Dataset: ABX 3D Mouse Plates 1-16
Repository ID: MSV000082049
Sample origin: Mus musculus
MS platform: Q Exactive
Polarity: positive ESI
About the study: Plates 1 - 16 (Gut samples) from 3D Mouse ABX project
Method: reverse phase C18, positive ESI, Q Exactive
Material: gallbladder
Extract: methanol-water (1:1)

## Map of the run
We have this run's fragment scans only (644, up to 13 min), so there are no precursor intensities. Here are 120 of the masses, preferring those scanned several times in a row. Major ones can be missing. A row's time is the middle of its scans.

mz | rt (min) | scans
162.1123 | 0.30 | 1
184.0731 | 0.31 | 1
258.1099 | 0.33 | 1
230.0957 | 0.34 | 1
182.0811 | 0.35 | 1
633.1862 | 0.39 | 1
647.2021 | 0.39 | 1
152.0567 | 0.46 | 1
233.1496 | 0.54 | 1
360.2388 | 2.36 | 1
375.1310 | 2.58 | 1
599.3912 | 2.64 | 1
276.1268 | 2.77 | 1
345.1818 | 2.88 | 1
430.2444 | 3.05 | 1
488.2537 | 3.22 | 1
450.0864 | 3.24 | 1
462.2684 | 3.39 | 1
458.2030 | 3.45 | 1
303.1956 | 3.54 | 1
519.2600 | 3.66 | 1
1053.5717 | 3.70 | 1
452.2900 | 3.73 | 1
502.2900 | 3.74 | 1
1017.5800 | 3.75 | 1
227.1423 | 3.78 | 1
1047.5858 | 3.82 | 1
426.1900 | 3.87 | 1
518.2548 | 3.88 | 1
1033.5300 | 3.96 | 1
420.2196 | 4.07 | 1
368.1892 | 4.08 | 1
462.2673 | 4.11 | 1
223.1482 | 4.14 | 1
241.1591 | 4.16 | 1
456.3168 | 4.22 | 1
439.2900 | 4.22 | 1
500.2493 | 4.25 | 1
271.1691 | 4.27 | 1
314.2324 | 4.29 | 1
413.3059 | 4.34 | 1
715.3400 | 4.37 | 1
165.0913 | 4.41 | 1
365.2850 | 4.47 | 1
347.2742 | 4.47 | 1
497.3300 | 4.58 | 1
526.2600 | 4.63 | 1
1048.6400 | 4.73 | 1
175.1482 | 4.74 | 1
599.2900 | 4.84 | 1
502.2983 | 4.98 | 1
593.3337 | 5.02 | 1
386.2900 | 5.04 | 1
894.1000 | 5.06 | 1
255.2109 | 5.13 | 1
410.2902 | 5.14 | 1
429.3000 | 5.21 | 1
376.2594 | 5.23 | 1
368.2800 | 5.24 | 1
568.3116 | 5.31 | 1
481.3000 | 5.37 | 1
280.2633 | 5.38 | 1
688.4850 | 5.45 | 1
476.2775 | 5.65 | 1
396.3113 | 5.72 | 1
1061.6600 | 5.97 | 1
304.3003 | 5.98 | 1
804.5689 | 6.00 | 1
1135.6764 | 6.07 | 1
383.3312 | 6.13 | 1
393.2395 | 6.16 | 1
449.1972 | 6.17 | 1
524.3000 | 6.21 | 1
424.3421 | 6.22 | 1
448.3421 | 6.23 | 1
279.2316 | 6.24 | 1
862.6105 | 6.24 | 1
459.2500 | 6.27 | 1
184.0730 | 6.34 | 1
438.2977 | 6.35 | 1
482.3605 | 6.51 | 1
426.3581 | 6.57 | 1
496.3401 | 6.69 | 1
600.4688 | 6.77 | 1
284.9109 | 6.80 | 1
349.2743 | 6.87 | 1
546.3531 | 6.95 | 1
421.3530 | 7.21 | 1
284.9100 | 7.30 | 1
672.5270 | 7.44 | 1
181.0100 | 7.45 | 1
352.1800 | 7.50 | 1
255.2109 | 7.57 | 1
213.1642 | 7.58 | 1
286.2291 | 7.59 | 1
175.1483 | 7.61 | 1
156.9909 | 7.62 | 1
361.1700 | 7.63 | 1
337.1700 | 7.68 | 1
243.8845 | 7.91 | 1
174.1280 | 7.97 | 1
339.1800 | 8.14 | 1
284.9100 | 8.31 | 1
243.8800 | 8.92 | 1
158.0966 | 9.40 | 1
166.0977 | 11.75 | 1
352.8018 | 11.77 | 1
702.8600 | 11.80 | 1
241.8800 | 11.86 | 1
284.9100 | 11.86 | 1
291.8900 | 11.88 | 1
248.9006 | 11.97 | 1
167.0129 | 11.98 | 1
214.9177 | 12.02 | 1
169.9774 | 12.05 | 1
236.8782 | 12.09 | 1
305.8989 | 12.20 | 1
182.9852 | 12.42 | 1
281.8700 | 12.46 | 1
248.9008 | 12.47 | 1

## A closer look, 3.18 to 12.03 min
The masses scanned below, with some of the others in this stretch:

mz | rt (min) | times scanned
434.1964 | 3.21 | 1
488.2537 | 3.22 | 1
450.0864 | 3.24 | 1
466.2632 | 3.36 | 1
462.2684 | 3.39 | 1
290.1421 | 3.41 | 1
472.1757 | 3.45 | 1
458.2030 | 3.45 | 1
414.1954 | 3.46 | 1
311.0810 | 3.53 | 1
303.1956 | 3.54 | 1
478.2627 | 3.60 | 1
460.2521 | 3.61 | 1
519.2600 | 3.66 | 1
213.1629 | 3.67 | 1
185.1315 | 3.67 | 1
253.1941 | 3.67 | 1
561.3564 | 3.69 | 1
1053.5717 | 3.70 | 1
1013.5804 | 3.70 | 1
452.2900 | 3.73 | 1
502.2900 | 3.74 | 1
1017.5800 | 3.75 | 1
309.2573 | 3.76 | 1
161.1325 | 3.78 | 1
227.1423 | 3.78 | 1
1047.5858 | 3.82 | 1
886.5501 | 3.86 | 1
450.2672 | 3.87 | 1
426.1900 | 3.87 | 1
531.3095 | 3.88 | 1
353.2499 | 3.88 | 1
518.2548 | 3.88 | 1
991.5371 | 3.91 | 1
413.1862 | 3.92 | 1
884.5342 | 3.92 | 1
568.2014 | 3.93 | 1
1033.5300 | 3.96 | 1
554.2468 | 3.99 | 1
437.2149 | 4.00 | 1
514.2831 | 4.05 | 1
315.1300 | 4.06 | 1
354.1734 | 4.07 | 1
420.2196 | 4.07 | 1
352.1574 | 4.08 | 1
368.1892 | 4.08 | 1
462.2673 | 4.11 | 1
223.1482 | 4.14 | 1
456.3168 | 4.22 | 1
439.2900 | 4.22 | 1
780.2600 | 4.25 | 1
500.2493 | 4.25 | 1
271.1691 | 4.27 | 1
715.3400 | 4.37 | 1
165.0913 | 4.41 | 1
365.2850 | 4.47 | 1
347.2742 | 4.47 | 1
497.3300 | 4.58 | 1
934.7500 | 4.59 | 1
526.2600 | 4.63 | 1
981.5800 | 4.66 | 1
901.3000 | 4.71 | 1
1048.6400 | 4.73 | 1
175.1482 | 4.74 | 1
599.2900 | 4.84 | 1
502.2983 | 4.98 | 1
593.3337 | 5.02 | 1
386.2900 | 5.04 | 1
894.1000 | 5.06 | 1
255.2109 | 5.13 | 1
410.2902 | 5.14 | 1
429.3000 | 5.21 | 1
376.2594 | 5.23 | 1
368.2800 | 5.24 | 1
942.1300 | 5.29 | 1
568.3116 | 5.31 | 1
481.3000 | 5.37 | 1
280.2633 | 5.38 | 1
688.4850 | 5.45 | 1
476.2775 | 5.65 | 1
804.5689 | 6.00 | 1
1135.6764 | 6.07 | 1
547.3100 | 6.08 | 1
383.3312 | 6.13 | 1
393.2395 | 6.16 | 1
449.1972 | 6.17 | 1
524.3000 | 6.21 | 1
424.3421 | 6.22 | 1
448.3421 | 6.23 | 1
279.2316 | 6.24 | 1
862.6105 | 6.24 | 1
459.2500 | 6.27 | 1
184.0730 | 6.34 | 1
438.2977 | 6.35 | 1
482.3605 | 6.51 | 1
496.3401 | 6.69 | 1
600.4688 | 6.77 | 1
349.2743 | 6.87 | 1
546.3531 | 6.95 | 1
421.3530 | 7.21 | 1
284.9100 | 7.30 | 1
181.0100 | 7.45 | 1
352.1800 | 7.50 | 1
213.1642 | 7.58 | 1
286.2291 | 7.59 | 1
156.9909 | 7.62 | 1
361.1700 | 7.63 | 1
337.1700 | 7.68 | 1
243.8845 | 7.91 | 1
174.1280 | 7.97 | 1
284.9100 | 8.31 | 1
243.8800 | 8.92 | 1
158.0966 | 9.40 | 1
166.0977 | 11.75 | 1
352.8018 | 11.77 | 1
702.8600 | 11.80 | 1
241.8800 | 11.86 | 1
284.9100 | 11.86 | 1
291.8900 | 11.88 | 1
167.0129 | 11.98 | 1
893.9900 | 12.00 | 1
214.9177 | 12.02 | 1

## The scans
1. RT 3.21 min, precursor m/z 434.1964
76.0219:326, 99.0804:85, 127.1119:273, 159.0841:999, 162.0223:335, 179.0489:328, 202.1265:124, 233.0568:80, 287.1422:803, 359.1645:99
Likely formula C18H31N3O7S ([M+H]+, ion C18H32N3O7S+). (p = 0.98).
Fragment ions:
- 76.0219 = C2H6NS+
- 99.0804 = C6H11O+
- 127.1119 = C8H15O+
- 159.0841 = C8H15OS+
- 162.0223 = C5H8NO3S+
- 202.1265 = C10H20NOS+
- 233.0568 = C11H9N2O4+
- 287.1422 = C13H23N2O3S+
- 359.1645 = C16H27N2O5S+ loss of C2H5NO2
Candidates for C18H31N3O7S [M+H]+, with the chance of each:
- CCCCCC(=O)CCSCC(NC(=O)CCC(N)C(=O)O)C(=O)NCC(=O)O (in silico) (21%)
- something else (79%)

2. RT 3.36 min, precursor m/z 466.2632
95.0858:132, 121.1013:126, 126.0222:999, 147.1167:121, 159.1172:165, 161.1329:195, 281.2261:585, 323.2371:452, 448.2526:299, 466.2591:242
The ion is C25H40NO5S+. (p = 0.99).
Fragment ions:
- 95.0858 = C7H11+
- 121.1013 = C9H13+
- 126.0222 = C2H8NO3S+
- 147.1167 = C11H15+
- 159.1172 = C12H15+
- 161.1329 = C12H17+
- 281.2261 = C21H29+
- 323.2371 = C23H31O+
- 448.2526 = C25H38NO4S+ loss of H2O
- 466.2591 = C25H40NO5S+ precursor

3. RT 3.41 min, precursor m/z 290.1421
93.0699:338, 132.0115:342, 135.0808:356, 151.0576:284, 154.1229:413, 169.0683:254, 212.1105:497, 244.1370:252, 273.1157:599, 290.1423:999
Likely formula C13H23NO4S ([M+H]+, ion C13H24NO4S+). (p = 0.97).
Fragment ions:
- 93.0699 = C7H9+
- 132.0115 = C4H6NO2S+
- 135.0808 = C9H11O+
- 151.0576 = C9H11S+
- 154.1229 = C9H16NO+
- 169.0683 = C9H13OS+
- 212.1105 = C11H18NOS+ loss of C2H6O3
- 244.1370 = C12H22NO2S+ loss of CH2O2
- 273.1157 = C13H21O4S+ loss of NH3
- 290.1423 = C13H24NO4S+ precursor
Candidates for C13H23NO4S [M+H]+, with the chance of each:
- COC(=O)CCCCCCCC1NC(C(=O)O)CS1 (in silico) (19%)
- something else (81%)

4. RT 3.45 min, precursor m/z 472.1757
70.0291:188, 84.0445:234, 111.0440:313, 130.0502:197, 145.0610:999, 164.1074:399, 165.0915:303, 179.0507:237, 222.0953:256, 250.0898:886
Small ions: 165.0915 C10H13O2+, 164.1074 C10H14NO+, 145.0610 C5H9N2O3+, 130.0502 C5H8NO3+, 111.0440 C6H7O2+, 84.0445 C4H6NO+, 70.0291 C3H4NO+. Tentative formulas, best first: C20H30N3O8S+ 0.10. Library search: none.

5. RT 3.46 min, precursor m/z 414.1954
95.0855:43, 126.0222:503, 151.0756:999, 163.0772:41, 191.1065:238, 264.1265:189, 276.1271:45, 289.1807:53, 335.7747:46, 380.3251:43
Likely formula C20H31NO6S ([M+H]+, ion C20H32NO6S+). (p = 0.98).
Fragment ions:
- 95.0855 = C7H11+
- 126.0222 = C2H8NO3S+
- 151.0756 = C9H11O2+
- 191.1065 = C12H15O2+
- 264.1265 = C11H22NO4S+
- 276.1271 = C12H22NO4S+
- 289.1807 = C18H25O3+
Candidates for C20H31NO6S [M+H]+, with the chance of each:
- Cc1c(O)cc2c(c1C)OC(C)(CCCC(C)C(=O)NCCS(=O)(=O)O)CC2 (in silico) (21%)
- something else (79%)

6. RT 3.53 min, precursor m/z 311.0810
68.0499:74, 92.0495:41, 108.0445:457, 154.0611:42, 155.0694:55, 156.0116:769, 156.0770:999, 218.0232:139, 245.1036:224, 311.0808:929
[M+H]+ of Sulfadimethoxine (C12H14N4O4S); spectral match. c1cc(N)ccc1S(=O)(=O)Nc1cc(OC)nc(OC)n1 Regioisomers cannot be ruled out by MS2.
Fragment ions:
- 92.0495 = C6H6N+ (piece *c1ccc(N)cc1)
- 108.0445 = C6H6NO+
- 154.0611 = C6H8N3O2+ (piece *Nc1cc(OC)nc(OC)n1)
- 156.0116 = C6H6NO2S+ (piece *S(=O)(=O)c1ccc(N)cc1)
- 156.0770 = C6H10N3O2+ (piece *Nc1cc(OC)nc(OC)n1)
- 218.0232 = C6H8N3O4S+ (piece *S(=O)(=O)Nc1cc(OC)nc(OC)n1)
- 245.1036 = C12H13N4O2+ loss of H2O2S
- 311.0808 = C12H15N4O4S+ precursor

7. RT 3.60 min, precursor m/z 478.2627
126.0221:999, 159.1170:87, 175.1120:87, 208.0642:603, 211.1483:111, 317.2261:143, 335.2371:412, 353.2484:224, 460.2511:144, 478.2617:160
The ion is C26H40NO5S+. (p = 1.00).
Fragment ions:
- 126.0221 = C2H8NO3S+
- 159.1170 = C12H15+
- 175.1120 = C12H15O+
- 208.0642 = C7H14NO4S+
- 211.1483 = C16H19+
- 317.2261 = C24H29+
- 335.2371 = C24H31O+
- 353.2484 = C24H33O2+
- 460.2511 = C26H38NO4S+ loss of H2O
- 478.2617 = C26H40NO5S+ precursor

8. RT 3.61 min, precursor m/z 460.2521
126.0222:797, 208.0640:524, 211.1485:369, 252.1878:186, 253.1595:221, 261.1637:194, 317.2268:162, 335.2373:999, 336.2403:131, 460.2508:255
Ion formula probably C26H38NO4S+. (p = 0.53).
Fragment ions:
- 126.0222 = C2H8NO3S+
- 208.0640 = C7H14NO4S+
- 211.1485 = C16H19+
- 252.1878 = C19H24+•
- 253.1595 = C18H21O+
- 261.1637 = C20H21+
- 317.2268 = C24H29+
- 335.2373 = C24H31O+
- 460.2508 = C26H38NO4S+ precursor

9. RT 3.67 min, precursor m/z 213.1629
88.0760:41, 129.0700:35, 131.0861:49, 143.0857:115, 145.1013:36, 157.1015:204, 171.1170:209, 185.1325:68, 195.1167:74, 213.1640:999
The ion is C16H21+. (p = 1.00).
Fragment ions:
- 129.0700 = C10H9+ loss of C6H12
- 131.0861 = C10H11+ loss of C6H10
- 143.0857 = C11H11+ loss of C5H10
- 145.1013 = C11H13+ loss of C5H8
- 157.1015 = C12H13+ loss of C4H8
- 171.1170 = C13H15+ loss of C3H6
- 185.1325 = C14H17+ loss of C2H4
- 213.1640 = C16H21+ precursor

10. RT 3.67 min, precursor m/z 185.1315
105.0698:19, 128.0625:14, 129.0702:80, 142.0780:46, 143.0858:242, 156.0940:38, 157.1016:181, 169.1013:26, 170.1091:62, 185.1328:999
The ion is C14H17+. (p = 1.00).
Fragment ions:
- 105.0698 = C8H9+ loss of C6H8
- 129.0702 = C10H9+ loss of C4H8
- 142.0780 = C11H10+•
- 143.0858 = C11H11+ loss of C3H6
- 156.0940 = C12H12+•
- 157.1016 = C12H13+ loss of C2H4
- 169.1013 = C13H13+ loss of CH4
- 170.1091 = C13H14+•
- 185.1328 = C14H17+ precursor

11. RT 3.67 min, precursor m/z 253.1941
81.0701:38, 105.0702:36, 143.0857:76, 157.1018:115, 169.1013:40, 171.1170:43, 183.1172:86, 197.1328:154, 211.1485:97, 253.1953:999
The ion is C19H25+. (p = 1.00).
Fragment ions:
- 81.0701 = C6H9+
- 105.0702 = C8H9+
- 143.0857 = C11H11+
- 157.1018 = C12H13+ loss of C7H12
- 169.1013 = C13H13+ loss of C6H12
- 171.1170 = C13H15+ loss of C6H10
- 183.1172 = C14H15+ loss of C5H10
- 197.1328 = C15H17+ loss of C4H8
- 211.1485 = C16H19+ loss of C3H6
- 253.1953 = C19H25+ precursor

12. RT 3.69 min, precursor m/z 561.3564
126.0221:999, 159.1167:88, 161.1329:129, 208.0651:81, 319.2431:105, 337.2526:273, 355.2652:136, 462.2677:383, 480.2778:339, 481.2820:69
Ion formula probably C28H53N2O7S+. (p = 0.68).
Fragment ions:
- 126.0221 = C2H8NO3S+
- 159.1167 = C12H15+
- 161.1329 = C12H17+
- 337.2526 = C16H37N2O3S+
- 462.2677 = C26H40NO4S+
- 480.2778 = C26H42NO5S+
Candidates for C28H49NO7S [M+NH4]+, with the chance of each:
- CCC1C(O)C2C3CCC(C(C)CCC(=O)NCCS(=O)(=O)O)C3(C)CC(O)C2C2(C)CCC(O)CC12 (10%)
- COC1(OC)CCC2(C)C(CC(O)C3C2CCC2(C)C(C(C)CCC(=O)NCCS(=O)(=O)O)CCC32)C1 (in silico) (6%)
- something else (84%)

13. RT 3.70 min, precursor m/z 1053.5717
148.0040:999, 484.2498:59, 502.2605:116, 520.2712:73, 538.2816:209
The ion is C52H90N2NaO14S2+. (p = 1.00).
Candidates for C26H45NO7S [2M+Na]+, with the chance of each:
- taurohyocholic acid, CC(CCC(=O)NCCS(=O)(=O)O)C1CCC2C3C(O)C(O)C4CC(O)CCC4(C)C3CCC12C (13%)
- Taurocholic acid, CC(CCC(=O)NCCS(=O)(=O)O)C1CCC2C3C(O)CC4CC(O)CCC4(C)C3CC(O)C12C (7%)
- something else (80%)

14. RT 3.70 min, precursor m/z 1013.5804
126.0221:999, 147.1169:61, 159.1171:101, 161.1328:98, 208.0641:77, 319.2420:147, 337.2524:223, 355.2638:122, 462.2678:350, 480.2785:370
The ion is C52H89N2O13S2+. Another ion of the same compound would help confirm this. (p = 0.98).
Fragment ions:
- 126.0221 = C2H8NO3S+
- 147.1169 = C11H15+
- 159.1171 = C12H15+
- 161.1328 = C12H17+
- 208.0641 = C7H14NO4S+
- 355.2638 = C24H35O2+
- 462.2678 = C26H40NO4S+
- 480.2785 = C26H42NO5S+

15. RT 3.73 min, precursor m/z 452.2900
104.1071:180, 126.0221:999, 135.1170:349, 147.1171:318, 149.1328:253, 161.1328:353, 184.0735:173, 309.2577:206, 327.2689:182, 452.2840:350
Small ions: 161.1328 C12H17+, 149.1328 C11H17+, 147.1171 C11H15+, 135.1170 C10H15+, 104.1071 C5H14NO+. No confident formula. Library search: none.

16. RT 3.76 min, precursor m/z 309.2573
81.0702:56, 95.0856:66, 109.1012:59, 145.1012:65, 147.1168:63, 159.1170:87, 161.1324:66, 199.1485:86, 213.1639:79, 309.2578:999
The ion is C23H33+. May be an in-source fragment. (p = 0.96).
Fragment ions:
- 81.0702 = C6H9+
- 95.0856 = C7H11+
- 109.1012 = C8H13+
- 145.1012 = C11H13+
- 147.1168 = C11H15+
- 159.1170 = C12H15+
- 161.1324 = C12H17+
- 199.1485 = C15H19+
- 213.1639 = C16H21+ loss of C7H12
- 309.2578 = C23H33+ precursor

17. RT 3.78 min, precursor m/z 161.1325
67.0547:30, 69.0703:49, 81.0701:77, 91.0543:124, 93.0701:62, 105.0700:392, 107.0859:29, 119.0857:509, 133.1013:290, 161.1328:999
The ion is C12H17+. (p = 0.99).
Fragment ions:
- 67.0547 = C5H7+ loss of C7H10
- 69.0703 = C5H9+ loss of C7H8
- 81.0701 = C6H9+ loss of C6H8
- 91.0543 = C7H7+ loss of C5H10
- 93.0701 = C7H9+ loss of C5H8
- 105.0700 = C8H9+ loss of C4H8
- 107.0859 = C8H11+ loss of C4H6
- 119.0857 = C9H11+ loss of C3H6
- 133.1013 = C10H13+ loss of C2H4
- 161.1328 = C12H17+ precursor

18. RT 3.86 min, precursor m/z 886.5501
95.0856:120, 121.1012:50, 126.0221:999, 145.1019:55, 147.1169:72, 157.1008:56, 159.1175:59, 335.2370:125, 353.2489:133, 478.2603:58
Small ions: 159.1175 C12H15+, 157.1008 C12H13+, 147.1169 C11H15+, 145.1019 C11H13+, 95.0856 C7H11+. No confident formula. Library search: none.

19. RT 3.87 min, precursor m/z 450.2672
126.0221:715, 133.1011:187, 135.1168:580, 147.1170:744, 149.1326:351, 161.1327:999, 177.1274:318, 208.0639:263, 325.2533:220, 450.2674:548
Tentatively CC(CC(=O)NCCS(=O)(=O)O)C1CCC2C3C(O)CC4CC(O)CCC4(C)C3CCC12C or a related isomer (C25H43NO6S, [M+H-2H2O]+). (p = 0.68).
Fragment ions:
- 126.0221 = C2H8NO3S+
- 133.1011 = C10H13+
- 135.1168 = C10H15+
- 147.1170 = C11H15+
- 149.1326 = C11H17+
- 161.1327 = C12H17+
- 177.1274 = C12H17O+
- 208.0639 = C7H14NO4S+
- 325.2533 = C23H33O+
- 450.2674 = C25H40NO4S+ precursor

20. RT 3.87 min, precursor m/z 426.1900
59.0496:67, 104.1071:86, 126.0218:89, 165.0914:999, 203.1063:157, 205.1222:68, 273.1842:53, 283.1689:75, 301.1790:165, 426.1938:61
Small ions: 165.0914 C10H13O2+, 104.1071 C5H14NO+, 59.0496 C3H7O+. No confident formula. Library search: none.

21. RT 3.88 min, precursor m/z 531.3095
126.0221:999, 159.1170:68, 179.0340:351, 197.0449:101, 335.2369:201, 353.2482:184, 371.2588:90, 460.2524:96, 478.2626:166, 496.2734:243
Likely formula C26H43NO7S ([M+NH4]+, ion C26H47N2O7S+). (p = 0.88). Class: Steroids and steroid derivatives.
Fragment ions:
- 126.0221 = C2H8NO3S+
- 159.1170 = C12H15+
- 179.0340 = C9H7O4+
- 197.0449 = C9H9O5+
- 371.2588 = C24H35O3+
- 460.2524 = C26H38NO4S+
- 478.2626 = C26H40NO5S+ loss of 2 H2O + NH3
- 496.2734 = C26H42NO6S+ loss of H2O + NH3
Candidates for C26H43NO7S [M+NH4]+, with the chance of each:
- CC(CCC(=O)NCCS(=O)(=O)O)C1CCC2C3C(=O)C(O)C4CC(O)CCC4(C)C3CCC12C (in silico) (11%)
- 7-oxo-taurodeoxycholate, CC(CCC(=O)NCCS(=O)(=O)O)C1CCC2C3C(=O)CC4CC(O)CCC4(C)C3CC(O)C12C (4%)
- something else (85%)

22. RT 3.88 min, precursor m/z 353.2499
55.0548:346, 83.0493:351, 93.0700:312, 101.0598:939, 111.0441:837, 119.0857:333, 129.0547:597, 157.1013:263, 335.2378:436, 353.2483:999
Ion formula probably C24H33O2+. (p = 0.66).
Fragment ions:
- 55.0548 = C4H7+
- 83.0493 = C5H7O+
- 93.0700 = C7H9+
- 101.0598 = C5H9O2+
- 111.0441 = C6H7O2+
- 119.0857 = C9H11+
- 157.1013 = C12H13+
- 335.2378 = C24H31O+ loss of H2O
- 353.2483 = C24H33O2+ precursor

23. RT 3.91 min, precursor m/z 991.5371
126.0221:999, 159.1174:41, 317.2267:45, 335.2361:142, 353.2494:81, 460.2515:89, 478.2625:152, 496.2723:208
Ion formula probably C52H83N2O12S2+. (p = 0.71).
Fragment ions:
- 126.0221 = C2H8NO3S+
- 159.1174 = C12H15+
- 460.2515 = C26H38NO4S+
- 478.2625 = C26H40NO5S+

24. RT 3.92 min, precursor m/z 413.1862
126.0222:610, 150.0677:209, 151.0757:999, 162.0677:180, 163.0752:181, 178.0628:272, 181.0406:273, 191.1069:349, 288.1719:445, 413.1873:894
Small ions: 151.0757 C9H11O2+. No confident formula. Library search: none.

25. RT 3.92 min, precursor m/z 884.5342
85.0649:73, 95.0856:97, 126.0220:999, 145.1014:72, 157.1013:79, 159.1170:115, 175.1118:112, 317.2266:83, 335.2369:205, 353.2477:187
Ion formula probably C42H82N3O12S2+. Another ion of the same compound would help confirm this. (p = 0.65).
Fragment ions:
- 85.0649 = C5H9O+
- 95.0856 = C7H11+
- 126.0220 = C2H8NO3S+
- 145.1014 = C11H13+
- 157.1013 = C12H13+
- 159.1170 = C12H15+
- 175.1118 = C12H15O+

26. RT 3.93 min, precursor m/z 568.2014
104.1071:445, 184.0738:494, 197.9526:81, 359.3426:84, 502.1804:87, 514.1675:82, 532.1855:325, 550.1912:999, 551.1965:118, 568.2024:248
Losses from the precursor: H2O to 550.1912. Small ions: 104.1071 C5H14NO+. No confident formula. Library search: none.

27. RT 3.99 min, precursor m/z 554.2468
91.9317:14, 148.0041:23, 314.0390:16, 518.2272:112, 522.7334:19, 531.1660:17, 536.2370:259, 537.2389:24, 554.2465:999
Losses from the precursor: H2O to 536.2370, 2 H2O to 518.2272. No confident formula. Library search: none.

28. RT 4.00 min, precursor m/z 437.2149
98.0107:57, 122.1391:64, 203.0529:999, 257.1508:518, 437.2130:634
Likely formula C21H34O8 ([M+Na]+, ion C21H34NaO8+). (p = 0.74).
Fragment ions:
- 203.0529 = C6H12NaO6+
- 257.1508 = C15H22NaO2+
- 437.2130 = C21H34NaO8+ precursor
Candidates for C21H34O8 [M+Na]+, with the chance of each:
- CC12CCC(O)C(O1)C1CCC(C(C)(C)OC3OC(CO)C(O)C(O)C3O)C=C12 (25%)
- 11,12-Dihydroxy-1(10)-spirovetiven-2-one 11-glucoside, CC1=CC(=O)CC(C)C12CCC(C(C)(CO)OC1OC(CO)C(O)C(O)C1O)C2 (7%)
- CC12CCC(O)C3(CCC(C(C)(C)OC4OC(CO)C(O)C(O)C4O)C=C13)CO2 (4%)
- something else (64%)

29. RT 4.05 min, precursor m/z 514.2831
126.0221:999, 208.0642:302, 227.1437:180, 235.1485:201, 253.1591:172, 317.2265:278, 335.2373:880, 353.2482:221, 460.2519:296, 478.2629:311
Tentatively 7-oxo-taurodeoxycholate, CC(CCC(=O)NCCS(=O)(=O)O)C1CCC2C3C(=O)CC4CC(O)CCC4(C)C3CC(O)C12C (C26H43NO7S, [M+H]+). (p = 0.54).
Fragment ions:
- 126.0221 = C2H8NO3S+
- 208.0642 = C7H14NO4S+
- 227.1437 = C16H19O+
- 235.1485 = C18H19+
- 253.1591 = C18H21O+
- 317.2265 = C24H29+
- 335.2373 = C24H31O+
- 353.2482 = C24H33O2+
- 460.2519 = C26H38NO4S+ loss of 3 H2O
- 478.2629 = C26H40NO5S+ loss of 2 H2O
Candidates for C26H43NO7S [M+H]+, with the chance of each:
- 7-oxo-taurodeoxycholate, CC(CCC(=O)NCCS(=O)(=O)O)C1CCC2C3C(=O)CC4CC(O)CCC4(C)C3CC(O)C12C (54%)
- something else (46%)

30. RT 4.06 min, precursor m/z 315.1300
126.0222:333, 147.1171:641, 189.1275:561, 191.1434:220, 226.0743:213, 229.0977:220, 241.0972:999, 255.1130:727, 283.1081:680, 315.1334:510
Small ions: 147.1171 C11H15+. No confident formula. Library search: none.

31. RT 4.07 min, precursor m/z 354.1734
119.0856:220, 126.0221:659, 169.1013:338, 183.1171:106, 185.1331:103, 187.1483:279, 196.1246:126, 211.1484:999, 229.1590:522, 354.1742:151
Tentative formulas, best first: C18H28NO4S+ 0.74. The first would be C18H27NO4S as [M+H]+. Assuming C18H28NO4S+: peaks explained: 229.1590 C16H21O+, 211.1484 C16H19+, 187.1483 C14H19+, 185.1331 C14H17+, 183.1171 C14H15+, 169.1013 C13H13+, 126.0221 C2H8NO3S+, 119.0856 C9H11+. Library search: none. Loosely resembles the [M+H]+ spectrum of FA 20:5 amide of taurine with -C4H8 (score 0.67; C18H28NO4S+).

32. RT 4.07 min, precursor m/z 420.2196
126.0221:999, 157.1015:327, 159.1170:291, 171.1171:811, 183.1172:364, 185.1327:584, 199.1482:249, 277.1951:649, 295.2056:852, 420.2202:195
Tentative formulas, best first: C23H34NO4S+ 0.54. The first would be C23H33NO4S as [M+H]+. Assuming C23H34NO4S+: assigned ions: 295.2056 C21H27O+, 277.1951 C21H25+, 199.1482 C15H19+, 185.1327 C14H17+, 183.1172 C14H15+, 171.1171 C13H15+, 159.1170 C12H15+, 157.1015 C12H13+, 126.0221 C2H8NO3S+. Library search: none.

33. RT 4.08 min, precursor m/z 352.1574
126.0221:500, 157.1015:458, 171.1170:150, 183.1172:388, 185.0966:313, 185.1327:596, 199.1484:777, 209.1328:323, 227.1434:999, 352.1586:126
Ion formula probably C18H26NO4S+. (p = 0.64).
Fragment ions:
- 126.0221 = C2H8NO3S+
- 157.1015 = C12H13+
- 171.1170 = C13H15+
- 183.1172 = C14H15+
- 185.0966 = C13H13O+
- 185.1327 = C14H17+
- 199.1484 = C15H19+
- 209.1328 = C16H17+
- 227.1434 = C16H19O+
- 352.1586 = C18H26NO4S+ precursor

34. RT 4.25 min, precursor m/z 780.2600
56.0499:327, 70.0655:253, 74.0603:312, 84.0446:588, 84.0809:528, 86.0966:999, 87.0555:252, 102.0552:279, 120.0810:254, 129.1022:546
Small ions: 129.1022 C6H13N2O+, 120.0810 C8H10N+, 102.0552 C4H8NO2+, 87.0555 C3H7N2O+, 86.0966 C5H12N+, 84.0809 C5H10N+, 84.0446 C4H6NO+, 74.0603 C3H8NO+, 70.0655 C4H8N+, 56.0499 C3H6N+. No confident formula. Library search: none.

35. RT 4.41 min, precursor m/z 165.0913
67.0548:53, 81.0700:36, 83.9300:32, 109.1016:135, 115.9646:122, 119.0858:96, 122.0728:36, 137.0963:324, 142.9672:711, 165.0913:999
The ion is C10H13O2+.

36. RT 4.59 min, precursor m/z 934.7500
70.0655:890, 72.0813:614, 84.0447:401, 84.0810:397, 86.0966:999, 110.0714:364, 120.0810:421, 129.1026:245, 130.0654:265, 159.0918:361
Small ions: 159.0918 C10H11N2+, 130.0654 C9H8N+, 129.1026 C6H13N2O+, 120.0810 C8H10N+, 110.0714 C5H8N3+, 86.0966 C5H12N+, 84.0810 C5H10N+, 84.0447 C4H6NO+, 72.0813 C4H10N+, 70.0655 C4H8N+. No confident formula. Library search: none.

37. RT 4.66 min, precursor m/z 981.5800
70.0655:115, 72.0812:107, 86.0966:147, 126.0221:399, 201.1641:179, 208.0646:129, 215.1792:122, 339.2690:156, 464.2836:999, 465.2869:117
Small ions: 86.0966 C5H12N+, 72.0812 C4H10N+, 70.0655 C4H8N+. No confident formula. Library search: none.

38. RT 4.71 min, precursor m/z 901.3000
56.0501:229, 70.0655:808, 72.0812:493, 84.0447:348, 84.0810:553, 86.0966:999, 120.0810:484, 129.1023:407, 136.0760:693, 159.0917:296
Small ions: 159.0917 C10H11N2+, 136.0760 C8H10NO+, 129.1023 C6H13N2O+, 120.0810 C8H10N+, 86.0966 C5H12N+, 84.0810 C5H10N+, 84.0447 C4H6NO+, 72.0812 C4H10N+, 70.0655 C4H8N+, 56.0501 C3H6N+. No confident formula. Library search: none.

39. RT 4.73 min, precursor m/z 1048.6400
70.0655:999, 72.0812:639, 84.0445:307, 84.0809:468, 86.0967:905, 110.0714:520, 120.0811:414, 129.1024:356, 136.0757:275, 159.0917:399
Small ions: 159.0917 C10H11N2+, 136.0757 C8H10NO+, 129.1024 C6H13N2O+, 120.0811 C8H10N+, 110.0714 C5H8N3+, 86.0967 C5H12N+, 84.0809 C5H10N+, 84.0445 C4H6NO+, 72.0812 C4H10N+, 70.0655 C4H8N+. No confident formula. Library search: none.

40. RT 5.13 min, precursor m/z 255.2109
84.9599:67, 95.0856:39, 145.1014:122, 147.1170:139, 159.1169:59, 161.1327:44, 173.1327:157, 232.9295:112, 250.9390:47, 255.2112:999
The ion is C19H27+. This scan alone may not settle the call. (p = 0.94).
Fragment ions:
- 95.0856 = C7H11+
- 145.1014 = C11H13+
- 147.1170 = C11H15+
- 159.1169 = C12H15+ loss of C7H12
- 161.1327 = C12H17+ loss of C7H10
- 173.1327 = C13H17+ loss of C6H10
- 255.2112 = C19H27+ precursor

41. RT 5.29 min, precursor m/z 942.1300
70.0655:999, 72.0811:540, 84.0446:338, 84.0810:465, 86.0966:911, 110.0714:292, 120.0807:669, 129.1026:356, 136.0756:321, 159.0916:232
Small ions: 159.0916 C10H11N2+, 136.0756 C8H10NO+, 129.1026 C6H13N2O+, 120.0807 C8H10N+, 110.0714 C5H8N3+, 86.0966 C5H12N+, 84.0810 C5H10N+, 84.0446 C4H6NO+, 72.0811 C4H10N+, 70.0655 C4H8N+. No confident formula. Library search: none.

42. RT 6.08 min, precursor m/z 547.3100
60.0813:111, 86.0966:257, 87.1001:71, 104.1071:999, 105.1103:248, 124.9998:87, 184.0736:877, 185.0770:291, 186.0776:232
Small ions: 104.1071 C5H14NO+, 86.0966 C5H12N+, 60.0813 C3H10N+. No confident formula. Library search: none.

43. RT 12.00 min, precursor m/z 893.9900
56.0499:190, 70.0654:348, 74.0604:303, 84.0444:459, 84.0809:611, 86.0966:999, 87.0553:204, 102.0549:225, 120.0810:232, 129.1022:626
Small ions: 129.1022 C6H13N2O+, 120.0810 C8H10N+, 102.0549 C4H8NO2+, 87.0553 C3H7N2O+, 86.0966 C5H12N+, 84.0809 C5H10N+, 84.0444 C4H6NO+, 74.0604 C3H8NO+, 70.0654 C4H8N+, 56.0499 C3H6N+. No confident formula. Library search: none.

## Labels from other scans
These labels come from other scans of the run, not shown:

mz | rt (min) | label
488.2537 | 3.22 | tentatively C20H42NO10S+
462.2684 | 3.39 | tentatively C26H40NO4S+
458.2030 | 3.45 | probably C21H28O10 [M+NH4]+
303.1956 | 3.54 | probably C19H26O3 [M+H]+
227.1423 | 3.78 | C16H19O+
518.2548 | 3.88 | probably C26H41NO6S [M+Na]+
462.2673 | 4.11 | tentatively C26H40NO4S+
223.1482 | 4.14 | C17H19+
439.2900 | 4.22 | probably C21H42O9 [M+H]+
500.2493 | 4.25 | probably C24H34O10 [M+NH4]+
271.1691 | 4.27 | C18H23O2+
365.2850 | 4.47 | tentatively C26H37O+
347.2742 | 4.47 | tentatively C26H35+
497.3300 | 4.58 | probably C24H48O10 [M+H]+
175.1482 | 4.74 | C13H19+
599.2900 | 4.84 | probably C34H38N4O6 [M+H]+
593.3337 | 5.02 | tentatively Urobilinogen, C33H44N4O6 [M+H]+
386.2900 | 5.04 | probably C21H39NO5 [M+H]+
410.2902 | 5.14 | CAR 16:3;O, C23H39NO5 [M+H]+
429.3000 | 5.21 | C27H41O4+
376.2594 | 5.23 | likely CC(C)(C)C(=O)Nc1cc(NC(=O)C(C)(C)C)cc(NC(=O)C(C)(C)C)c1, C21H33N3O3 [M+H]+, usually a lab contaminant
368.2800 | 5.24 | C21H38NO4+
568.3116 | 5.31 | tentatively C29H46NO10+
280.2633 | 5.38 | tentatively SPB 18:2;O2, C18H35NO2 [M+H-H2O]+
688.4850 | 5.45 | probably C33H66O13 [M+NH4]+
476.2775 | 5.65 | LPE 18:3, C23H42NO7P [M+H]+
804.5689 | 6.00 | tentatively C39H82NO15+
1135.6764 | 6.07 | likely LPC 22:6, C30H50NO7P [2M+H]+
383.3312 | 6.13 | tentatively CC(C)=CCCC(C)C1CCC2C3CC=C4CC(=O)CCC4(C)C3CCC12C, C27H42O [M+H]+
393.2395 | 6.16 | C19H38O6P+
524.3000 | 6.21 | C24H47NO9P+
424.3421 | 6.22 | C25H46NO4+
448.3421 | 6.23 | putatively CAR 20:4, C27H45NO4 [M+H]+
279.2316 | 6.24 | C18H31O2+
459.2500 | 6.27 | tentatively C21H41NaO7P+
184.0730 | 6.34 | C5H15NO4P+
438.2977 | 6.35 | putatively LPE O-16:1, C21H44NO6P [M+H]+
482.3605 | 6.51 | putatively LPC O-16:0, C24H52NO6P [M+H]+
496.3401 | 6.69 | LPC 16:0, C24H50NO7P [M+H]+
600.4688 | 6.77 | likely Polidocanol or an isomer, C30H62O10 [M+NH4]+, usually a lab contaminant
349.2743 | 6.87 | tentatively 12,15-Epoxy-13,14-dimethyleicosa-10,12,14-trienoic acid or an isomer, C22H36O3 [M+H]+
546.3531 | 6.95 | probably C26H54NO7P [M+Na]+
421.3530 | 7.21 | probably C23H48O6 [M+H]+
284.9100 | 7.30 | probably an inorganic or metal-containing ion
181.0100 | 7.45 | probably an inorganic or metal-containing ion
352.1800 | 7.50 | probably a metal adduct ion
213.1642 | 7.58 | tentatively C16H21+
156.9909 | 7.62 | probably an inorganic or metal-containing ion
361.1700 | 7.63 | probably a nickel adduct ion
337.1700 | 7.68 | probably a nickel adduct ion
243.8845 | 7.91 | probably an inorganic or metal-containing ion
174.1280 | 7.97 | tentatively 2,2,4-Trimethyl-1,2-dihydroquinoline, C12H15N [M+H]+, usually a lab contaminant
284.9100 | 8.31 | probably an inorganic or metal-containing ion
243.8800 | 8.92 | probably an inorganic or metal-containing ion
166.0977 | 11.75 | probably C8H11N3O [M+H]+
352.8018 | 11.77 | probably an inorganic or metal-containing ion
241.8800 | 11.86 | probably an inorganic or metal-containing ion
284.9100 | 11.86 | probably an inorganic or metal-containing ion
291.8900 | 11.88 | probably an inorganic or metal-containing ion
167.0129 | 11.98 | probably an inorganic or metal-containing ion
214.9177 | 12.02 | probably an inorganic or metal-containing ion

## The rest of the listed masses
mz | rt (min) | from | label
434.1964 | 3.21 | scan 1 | probably C18H31N3O7S [M+H]+
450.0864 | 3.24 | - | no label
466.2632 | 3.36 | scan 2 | C25H40NO5S+
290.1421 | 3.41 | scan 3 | probably C13H23NO4S [M+H]+
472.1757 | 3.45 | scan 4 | no label
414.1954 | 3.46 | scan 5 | probably C20H31NO6S [M+H]+
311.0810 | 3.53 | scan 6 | putatively Sulfadimethoxine, C12H14N4O4S [M+H]+, often an added standard
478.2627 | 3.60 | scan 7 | C26H40NO5S+
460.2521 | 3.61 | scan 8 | tentatively C26H38NO4S+
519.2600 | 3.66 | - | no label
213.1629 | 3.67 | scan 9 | C16H21+
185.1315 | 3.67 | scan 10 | C14H17+
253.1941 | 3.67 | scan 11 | C19H25+
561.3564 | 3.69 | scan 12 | tentatively C28H53N2O7S+
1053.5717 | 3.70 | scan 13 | C52H90N2NaO14S2+
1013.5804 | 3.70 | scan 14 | probably C52H89N2O13S2+
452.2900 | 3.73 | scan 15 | no label
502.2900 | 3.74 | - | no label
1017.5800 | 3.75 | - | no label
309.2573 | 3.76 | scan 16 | probably C23H33+
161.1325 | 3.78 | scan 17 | C12H17+
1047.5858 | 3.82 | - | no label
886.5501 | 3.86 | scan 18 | no label
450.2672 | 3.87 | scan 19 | tentatively CC(CC(=O)NCCS(=O)(=O)O)C1CCC2C3C(O)CC4CC(O)CCC4(C)C3CCC12C or an isomer, C25H43NO6S [M+H-2H2O]+
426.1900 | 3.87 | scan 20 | no label
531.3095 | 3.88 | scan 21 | probably C26H43NO7S [M+NH4]+
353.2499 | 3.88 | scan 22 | tentatively C24H33O2+
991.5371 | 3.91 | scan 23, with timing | probably [2M+H]+ of the molecule that gives 518.2548 (C26H41NO6S)
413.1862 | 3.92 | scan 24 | no label
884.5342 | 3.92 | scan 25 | tentatively C42H82N3O12S2+
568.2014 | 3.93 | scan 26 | no label
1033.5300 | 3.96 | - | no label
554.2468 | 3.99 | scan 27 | no label
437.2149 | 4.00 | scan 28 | probably C21H34O8 [M+Na]+
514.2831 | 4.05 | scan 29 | tentatively 7-oxo-taurodeoxycholate, C26H43NO7S [M+H]+
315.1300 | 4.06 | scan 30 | no label
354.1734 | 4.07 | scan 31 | no label
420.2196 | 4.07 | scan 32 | no label
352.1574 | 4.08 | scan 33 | tentatively C18H26NO4S+
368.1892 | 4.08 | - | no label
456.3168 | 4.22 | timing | probably [M+NH4]+ of the molecule that gives 439.2900 (C21H42O9)
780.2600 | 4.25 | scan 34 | no label
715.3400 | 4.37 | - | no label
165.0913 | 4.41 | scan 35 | probably C10H13O2+
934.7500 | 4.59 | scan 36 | no label
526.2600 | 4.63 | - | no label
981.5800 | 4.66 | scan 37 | no label
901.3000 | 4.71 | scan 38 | no label
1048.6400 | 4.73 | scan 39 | no label
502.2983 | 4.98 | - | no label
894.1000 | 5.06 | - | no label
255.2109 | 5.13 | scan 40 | probably C19H27+
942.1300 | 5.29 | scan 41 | no label
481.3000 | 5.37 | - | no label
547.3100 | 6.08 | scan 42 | no label
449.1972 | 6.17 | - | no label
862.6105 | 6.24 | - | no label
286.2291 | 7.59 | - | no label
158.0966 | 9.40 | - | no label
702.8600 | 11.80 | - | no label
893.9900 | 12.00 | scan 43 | no label

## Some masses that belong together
- At 3.88 min, 2 masses probably come from one molecule, C26H41NO6S: 518.2548 [M+Na]+ and 991.5371 [2M+H]+.
- At 4.22 min, 2 masses probably come from one molecule, C21H42O9: 439.2900 [M+H]+ and 456.3168 [M+NH4]+.